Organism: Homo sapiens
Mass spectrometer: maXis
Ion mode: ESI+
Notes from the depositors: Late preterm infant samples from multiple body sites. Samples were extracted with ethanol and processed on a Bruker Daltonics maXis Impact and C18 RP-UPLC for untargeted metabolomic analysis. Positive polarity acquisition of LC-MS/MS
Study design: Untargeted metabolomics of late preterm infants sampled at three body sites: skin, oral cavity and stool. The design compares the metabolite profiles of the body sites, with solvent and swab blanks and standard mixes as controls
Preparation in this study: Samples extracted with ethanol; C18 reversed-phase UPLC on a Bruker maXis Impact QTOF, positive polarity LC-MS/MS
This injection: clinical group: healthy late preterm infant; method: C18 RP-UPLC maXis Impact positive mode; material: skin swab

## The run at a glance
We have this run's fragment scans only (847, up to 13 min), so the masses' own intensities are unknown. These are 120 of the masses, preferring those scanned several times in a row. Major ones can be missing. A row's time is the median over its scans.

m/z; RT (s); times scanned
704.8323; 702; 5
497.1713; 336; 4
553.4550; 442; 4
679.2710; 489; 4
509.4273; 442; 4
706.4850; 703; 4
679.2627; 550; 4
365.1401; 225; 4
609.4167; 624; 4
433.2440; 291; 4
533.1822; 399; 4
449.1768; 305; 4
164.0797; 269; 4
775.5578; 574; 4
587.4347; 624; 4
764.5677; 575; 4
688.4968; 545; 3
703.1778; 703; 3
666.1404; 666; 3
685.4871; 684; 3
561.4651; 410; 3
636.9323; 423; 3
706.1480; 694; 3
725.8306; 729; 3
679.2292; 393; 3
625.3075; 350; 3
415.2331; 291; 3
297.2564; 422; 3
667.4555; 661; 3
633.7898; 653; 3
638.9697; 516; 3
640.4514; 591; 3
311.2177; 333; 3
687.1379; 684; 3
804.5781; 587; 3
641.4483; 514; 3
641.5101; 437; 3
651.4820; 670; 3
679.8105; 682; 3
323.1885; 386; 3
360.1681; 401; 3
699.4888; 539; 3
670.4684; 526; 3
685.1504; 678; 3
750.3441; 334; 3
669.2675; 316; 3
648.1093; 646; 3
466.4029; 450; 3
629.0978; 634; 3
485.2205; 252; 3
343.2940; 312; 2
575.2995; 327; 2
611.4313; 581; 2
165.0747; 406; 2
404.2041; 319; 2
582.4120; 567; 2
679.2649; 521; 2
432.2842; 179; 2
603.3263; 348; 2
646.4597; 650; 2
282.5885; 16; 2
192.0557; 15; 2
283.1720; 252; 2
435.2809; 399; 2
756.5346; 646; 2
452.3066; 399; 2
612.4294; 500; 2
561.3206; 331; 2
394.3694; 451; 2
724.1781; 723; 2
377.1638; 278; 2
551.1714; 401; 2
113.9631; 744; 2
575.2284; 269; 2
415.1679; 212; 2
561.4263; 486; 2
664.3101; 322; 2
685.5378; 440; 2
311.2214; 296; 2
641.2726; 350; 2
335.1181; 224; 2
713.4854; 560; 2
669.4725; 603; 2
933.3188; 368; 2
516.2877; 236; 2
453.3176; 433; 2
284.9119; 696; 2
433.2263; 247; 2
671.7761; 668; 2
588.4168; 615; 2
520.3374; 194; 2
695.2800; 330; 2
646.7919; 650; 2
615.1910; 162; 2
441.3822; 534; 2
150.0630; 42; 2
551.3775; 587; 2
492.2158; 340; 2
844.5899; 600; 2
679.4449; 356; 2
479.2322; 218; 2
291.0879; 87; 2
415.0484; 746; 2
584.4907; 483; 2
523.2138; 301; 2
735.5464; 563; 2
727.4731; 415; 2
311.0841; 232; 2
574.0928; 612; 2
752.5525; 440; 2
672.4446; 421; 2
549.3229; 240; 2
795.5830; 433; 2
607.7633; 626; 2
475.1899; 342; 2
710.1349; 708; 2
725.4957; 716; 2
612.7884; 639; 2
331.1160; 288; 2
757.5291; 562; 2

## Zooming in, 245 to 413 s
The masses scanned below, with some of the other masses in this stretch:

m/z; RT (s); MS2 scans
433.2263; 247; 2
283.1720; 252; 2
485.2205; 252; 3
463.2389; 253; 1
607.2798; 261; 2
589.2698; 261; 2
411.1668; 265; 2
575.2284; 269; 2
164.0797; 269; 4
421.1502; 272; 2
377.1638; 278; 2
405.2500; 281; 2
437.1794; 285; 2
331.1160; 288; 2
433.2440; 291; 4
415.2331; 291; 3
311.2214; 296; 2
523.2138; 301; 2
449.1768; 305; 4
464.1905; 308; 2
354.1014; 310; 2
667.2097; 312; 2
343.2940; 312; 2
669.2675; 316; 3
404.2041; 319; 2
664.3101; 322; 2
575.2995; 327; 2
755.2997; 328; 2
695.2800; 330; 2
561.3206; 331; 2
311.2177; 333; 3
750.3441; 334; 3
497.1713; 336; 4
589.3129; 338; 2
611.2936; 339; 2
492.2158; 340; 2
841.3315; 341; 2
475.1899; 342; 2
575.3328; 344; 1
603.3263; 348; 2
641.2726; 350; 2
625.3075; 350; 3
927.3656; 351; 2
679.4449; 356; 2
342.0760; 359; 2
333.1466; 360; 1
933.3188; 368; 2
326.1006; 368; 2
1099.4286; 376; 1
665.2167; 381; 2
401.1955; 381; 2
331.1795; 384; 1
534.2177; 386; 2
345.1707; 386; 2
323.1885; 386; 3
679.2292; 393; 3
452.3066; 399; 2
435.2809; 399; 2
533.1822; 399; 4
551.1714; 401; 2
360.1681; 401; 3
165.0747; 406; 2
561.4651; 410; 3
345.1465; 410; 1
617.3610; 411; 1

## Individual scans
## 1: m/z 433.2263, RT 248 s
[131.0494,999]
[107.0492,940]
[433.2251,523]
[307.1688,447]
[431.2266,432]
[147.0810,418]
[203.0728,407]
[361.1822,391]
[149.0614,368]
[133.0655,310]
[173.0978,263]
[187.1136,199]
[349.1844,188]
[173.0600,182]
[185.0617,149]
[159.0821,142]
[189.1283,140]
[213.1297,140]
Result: Tentative composition C24H33O7+. A better scan would help confirm this.
Peaks: 433.2251: C24H33O7+ precursor; 361.1822: C24H25O3+; 349.1844: C23H25O3+; 307.1688: C21H23O2+; 213.1297: C15H17O+; 203.0728: C12H11O3+; 189.1283: C13H17O+; 187.1136: C13H15O+; 185.0617: C12H9O2+; 173.0978: C12H13O+; 173.0600: C11H9O2+; 159.0821: C11H11O+; 149.0614: C9H9O2+; 147.0810: C10H11O+; 133.0655: C9H9O+; 131.0494: C9H7O+; 107.0492: C7H7O+

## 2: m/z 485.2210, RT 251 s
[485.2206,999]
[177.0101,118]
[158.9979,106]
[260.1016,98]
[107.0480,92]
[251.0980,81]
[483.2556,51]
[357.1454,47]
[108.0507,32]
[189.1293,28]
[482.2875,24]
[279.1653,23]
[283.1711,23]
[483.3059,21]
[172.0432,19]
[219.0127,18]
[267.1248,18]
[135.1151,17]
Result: Tentative composition C25H34NaO8+.

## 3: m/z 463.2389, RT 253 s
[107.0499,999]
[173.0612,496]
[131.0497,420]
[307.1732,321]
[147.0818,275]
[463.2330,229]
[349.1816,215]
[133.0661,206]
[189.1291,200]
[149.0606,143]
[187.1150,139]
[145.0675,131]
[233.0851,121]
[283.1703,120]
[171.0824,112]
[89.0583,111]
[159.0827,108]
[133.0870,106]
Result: [M+H]+ of C25H34O8; a weak lead is OCC1OC(OC(CCCCc2ccc(O)cc2)CCc2ccc(O)cc2)C(O)C(O)C1O or something close to it. A better scan would help confirm this.
Peaks: 463.2330: C25H35O8+ precursor; 349.1816: C23H25O3+; 307.1732: C14H27O7+ loss of C11H8O; 283.1703: C19H23O2+ loss of C6H12O6; 189.1291: C13H17O+; 173.0612: C11H9O2+; 171.0824: C12H11O+; 149.0606: C9H9O2+; 147.0818: C10H11O+; 133.0870: C6H13O3+; 133.0661: C9H9O+; 131.0497: C9H7O+; 107.0499: C7H7O+; 89.0583: C4H9O2+

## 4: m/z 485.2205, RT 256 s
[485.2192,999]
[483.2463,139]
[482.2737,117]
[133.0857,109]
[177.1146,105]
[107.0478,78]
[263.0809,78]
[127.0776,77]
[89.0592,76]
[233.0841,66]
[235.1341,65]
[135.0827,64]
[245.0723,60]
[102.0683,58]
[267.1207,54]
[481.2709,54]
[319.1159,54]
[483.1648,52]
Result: Elutes with scan 3, and together they fit one molecule, C25H34O8, as [M+H]+ there and [M+Na]+ here. So this ion is probably C25H34NaO8+.

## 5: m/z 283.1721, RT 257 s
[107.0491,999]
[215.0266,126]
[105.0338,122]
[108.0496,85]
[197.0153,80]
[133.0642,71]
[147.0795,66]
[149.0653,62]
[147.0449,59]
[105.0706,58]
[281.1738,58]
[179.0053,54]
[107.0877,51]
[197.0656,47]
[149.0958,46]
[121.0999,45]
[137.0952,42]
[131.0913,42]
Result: Tentative composition C19H23O2+. A better scan would help confirm this.
Peaks: 149.0958: C10H13O+ loss of C9H10O; 147.0795: C10H11O+ loss of C9H12O; 147.0449: C9H7O2+ loss of C10H16; 137.0952: C9H13O+ loss of C10H10O; 133.0642: C9H9O+ loss of C10H14O; 121.0999: C9H13+ loss of C10H10O2; 107.0491: C7H7O+ loss of C12H16O; 105.0706: C8H9+ loss of C11H14O2; 105.0338: C7H5O+ loss of C12H18O

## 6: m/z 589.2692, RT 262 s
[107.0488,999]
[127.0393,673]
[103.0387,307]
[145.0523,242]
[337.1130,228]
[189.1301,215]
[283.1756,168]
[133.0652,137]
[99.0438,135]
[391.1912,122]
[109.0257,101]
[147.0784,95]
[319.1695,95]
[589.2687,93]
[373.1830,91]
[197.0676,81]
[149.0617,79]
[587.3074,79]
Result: The ion is C31H41O11+. A better scan would help confirm this.
Peaks: 589.2687: C31H41O11+ precursor; 391.1912: C25H27O4+ loss of C6H14O7; 373.1830: C18H29O8+; 337.1130: C13H21O10+; 319.1695: C22H23O2+; 283.1756: C12H27O7+; 197.0676: C6H13O7+; 149.0617: C9H9O2+; 133.0652: C9H9O+; 127.0393: C6H7O3+; 107.0488: C7H7O+; 103.0387: C4H7O3+; 99.0438: C5H7O2+

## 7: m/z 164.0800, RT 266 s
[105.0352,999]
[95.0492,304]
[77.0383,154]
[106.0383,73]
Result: The ion is C10H11O2+. The selected precursor is its M+1 isotope peak.

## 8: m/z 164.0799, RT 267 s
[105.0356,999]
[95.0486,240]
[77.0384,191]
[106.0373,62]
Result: The ion is C10H11O2+. The selected precursor is its M+1 isotope peak.

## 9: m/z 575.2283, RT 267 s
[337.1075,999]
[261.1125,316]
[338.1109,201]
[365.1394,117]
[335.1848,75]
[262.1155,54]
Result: Tentative composition C31H36NaO9+.

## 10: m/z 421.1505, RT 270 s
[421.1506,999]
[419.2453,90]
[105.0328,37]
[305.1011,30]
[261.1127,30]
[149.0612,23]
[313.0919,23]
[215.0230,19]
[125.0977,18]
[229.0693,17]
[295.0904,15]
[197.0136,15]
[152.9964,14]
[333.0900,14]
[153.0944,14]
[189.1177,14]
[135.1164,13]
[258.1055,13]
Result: Tentative composition C19H26NaO9+. A better scan would help confirm this.
Peaks: 421.1506: C19H26NaO9+ precursor; 149.0612: C9H9O2+; 125.0977: C8H13O+

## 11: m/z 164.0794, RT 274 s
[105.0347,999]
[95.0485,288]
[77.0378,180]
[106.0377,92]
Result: C10H11O2+; most likely C10H10O2 as [M+H]+. No structure assigned. The selected precursor is its M+1 isotope peak.

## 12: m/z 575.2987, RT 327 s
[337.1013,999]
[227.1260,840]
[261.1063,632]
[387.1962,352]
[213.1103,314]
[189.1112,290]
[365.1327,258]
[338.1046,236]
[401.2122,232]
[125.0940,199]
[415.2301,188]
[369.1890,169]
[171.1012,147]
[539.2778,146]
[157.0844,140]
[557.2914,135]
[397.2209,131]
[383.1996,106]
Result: Tentative composition C28H47O12+. Some main peaks are unassigned, so the spectrum may be mixed.

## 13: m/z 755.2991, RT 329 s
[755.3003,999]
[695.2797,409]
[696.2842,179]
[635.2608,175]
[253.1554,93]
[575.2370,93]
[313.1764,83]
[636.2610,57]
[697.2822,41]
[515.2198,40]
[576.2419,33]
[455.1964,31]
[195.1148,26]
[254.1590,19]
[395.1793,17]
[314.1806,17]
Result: Neutral losses: C2H4O2 to 695.2797, C6H12O6 to 575.2370. No confident formula. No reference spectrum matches.

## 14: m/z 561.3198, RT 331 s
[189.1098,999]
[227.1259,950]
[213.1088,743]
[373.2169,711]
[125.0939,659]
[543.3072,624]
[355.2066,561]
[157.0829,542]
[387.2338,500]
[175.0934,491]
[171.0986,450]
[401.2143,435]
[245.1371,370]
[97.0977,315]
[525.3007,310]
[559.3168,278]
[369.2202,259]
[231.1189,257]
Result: Neutral losses: H2O to 543.3072, 2 H2O to 525.3007. No confident formula. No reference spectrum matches.

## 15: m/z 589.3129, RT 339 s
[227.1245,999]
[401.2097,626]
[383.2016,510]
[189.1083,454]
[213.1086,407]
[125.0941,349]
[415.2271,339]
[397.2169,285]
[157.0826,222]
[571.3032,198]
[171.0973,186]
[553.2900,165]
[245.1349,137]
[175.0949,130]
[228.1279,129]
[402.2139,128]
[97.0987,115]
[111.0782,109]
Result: Neutral losses: H2O to 571.3032, 2 H2O to 553.2900. No confident formula. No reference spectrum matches.

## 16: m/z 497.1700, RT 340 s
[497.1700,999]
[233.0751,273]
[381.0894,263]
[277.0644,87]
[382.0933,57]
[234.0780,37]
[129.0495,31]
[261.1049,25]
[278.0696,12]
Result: Tentative composition C23H29O12+. This spectrum alone may not be enough to confirm it.

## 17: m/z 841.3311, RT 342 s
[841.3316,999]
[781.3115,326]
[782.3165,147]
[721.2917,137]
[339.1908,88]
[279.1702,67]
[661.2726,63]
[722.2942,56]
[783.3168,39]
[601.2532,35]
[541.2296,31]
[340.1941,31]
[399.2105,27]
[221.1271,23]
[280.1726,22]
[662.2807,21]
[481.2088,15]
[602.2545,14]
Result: Neutral losses: C2H4O2 to 781.3115, C6H12O6 to 661.2726. No confident formula. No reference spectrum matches.

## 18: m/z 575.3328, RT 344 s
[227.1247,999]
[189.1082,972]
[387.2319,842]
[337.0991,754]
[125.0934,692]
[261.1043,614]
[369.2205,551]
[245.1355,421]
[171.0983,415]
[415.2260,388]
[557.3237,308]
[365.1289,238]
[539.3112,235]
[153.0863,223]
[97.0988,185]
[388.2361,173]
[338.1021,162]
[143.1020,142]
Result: Neutral losses: H2O to 557.3237, 2 H2O to 539.3112. No confident formula. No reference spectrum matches.

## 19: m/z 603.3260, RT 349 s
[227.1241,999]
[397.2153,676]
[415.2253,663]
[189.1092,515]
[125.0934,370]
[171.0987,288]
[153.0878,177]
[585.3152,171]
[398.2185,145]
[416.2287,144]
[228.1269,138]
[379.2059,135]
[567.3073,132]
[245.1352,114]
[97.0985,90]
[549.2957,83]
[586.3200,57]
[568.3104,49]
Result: Tentative composition C30H49O12+. The selected precursor is its M+2 isotope peak.

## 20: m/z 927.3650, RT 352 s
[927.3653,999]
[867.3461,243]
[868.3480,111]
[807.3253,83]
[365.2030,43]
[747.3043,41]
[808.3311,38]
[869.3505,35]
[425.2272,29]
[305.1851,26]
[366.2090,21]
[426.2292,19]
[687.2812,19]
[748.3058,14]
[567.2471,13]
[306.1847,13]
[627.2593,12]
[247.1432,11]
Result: Neutral losses: C2H4O2 to 867.3461, C6H12O6 to 747.3043. No confident formula. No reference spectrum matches.

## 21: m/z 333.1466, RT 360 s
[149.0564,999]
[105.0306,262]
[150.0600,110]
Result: Formula candidates: C14H25N2O5S+ 0.13. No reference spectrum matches.

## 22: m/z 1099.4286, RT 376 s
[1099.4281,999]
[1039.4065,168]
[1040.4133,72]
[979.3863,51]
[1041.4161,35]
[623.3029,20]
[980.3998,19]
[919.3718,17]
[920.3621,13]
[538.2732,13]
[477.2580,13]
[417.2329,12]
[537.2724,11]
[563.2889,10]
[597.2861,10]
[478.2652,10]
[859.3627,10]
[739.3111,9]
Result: Neutral losses: C2H4O2 to 1039.4065, C6H12O6 to 919.3718. No confident formula. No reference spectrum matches.

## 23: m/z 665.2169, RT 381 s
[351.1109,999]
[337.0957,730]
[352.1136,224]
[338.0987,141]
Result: Formula candidates: C42H33O8+ 0.10. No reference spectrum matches.

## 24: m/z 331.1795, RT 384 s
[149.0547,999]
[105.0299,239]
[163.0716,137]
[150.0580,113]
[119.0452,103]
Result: Formula candidates: C15H28N2O4P+ 0.11. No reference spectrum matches.

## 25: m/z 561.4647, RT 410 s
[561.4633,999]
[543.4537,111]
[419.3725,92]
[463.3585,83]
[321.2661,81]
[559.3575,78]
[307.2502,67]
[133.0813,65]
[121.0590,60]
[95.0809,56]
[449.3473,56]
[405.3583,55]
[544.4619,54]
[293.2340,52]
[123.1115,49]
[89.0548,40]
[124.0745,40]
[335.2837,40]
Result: Neutral losses: H2O to 543.4537. No confident formula. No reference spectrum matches.

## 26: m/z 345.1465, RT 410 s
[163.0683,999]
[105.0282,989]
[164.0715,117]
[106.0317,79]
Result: Formula candidates: C15H25N2O5S+ 0.10. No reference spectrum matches.

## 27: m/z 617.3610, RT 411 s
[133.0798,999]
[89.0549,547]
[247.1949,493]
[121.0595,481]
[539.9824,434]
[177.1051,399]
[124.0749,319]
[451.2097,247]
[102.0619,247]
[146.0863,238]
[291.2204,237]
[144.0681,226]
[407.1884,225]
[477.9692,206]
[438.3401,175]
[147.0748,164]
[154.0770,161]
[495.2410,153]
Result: By mass alone: 147.0748 C5H11N2O3+. No confident formula. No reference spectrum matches.

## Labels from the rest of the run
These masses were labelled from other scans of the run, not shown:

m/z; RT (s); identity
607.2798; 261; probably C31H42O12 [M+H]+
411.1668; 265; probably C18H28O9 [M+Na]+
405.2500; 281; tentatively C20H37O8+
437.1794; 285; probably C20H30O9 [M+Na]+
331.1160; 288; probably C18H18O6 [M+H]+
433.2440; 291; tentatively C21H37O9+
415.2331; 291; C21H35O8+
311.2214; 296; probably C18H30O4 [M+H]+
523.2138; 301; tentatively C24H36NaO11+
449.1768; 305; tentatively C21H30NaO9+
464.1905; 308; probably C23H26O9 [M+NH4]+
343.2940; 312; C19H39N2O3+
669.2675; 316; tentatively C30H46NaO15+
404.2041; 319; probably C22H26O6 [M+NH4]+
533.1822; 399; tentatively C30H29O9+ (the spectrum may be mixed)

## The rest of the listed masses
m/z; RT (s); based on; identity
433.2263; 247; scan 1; tentatively C24H33O7+
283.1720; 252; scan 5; tentatively C19H23O2+
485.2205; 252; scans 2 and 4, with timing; probably [M+Na]+ of the molecule that gives 463.2389 (C25H34O8)
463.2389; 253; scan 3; tentatively OCC1OC(OC(CCCCc2ccc(O)cc2)CCc2ccc(O)cc2)C(O)C(O)C1O or an isomer, C25H34O8 [M+H]+
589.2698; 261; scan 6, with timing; probably [M+H-H2O]+ of the molecule that gives 607.2798 (C31H42O12)
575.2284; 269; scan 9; tentatively C31H36NaO9+
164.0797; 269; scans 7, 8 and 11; perhaps an isotope peak of C10H11O2+
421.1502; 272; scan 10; tentatively C19H26NaO9+
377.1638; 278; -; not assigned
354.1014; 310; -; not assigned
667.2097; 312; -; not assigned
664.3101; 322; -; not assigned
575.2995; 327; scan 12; tentatively C28H47O12+ (the spectrum may be mixed)
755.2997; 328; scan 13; not assigned
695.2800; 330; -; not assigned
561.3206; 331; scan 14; not assigned
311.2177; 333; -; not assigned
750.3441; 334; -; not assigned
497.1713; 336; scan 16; tentatively C23H29O12+
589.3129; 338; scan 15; not assigned
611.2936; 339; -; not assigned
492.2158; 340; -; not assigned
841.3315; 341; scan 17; not assigned
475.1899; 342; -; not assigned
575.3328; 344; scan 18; not assigned
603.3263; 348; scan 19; perhaps an isotope peak of C30H49O12+
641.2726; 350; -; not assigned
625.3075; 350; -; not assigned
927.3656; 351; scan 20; not assigned
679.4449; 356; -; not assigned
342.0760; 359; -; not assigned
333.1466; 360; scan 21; not assigned
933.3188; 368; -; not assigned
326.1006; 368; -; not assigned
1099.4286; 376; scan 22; not assigned
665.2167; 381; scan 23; not assigned
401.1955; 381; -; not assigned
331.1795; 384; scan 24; not assigned
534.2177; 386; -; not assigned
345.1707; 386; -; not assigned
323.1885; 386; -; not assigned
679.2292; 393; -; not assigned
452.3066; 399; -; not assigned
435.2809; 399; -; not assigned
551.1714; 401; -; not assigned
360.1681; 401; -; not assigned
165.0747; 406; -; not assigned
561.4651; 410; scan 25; not assigned
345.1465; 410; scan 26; not assigned
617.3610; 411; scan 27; not assigned

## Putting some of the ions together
- At 253 s, 2 masses probably come from one molecule, tentatively OCC1OC(OC(CCCCc2ccc(O)cc2)CCc2ccc(O)cc2)C(O)C(O)C1O or an isomer (C25H34O8): 463.2389 [M+H]+ and 485.2205 [M+Na]+.
- At 261 s, 2 masses probably come from one molecule, C31H42O12: 607.2798 [M+H]+ and 589.2698 [M+H-H2O]+.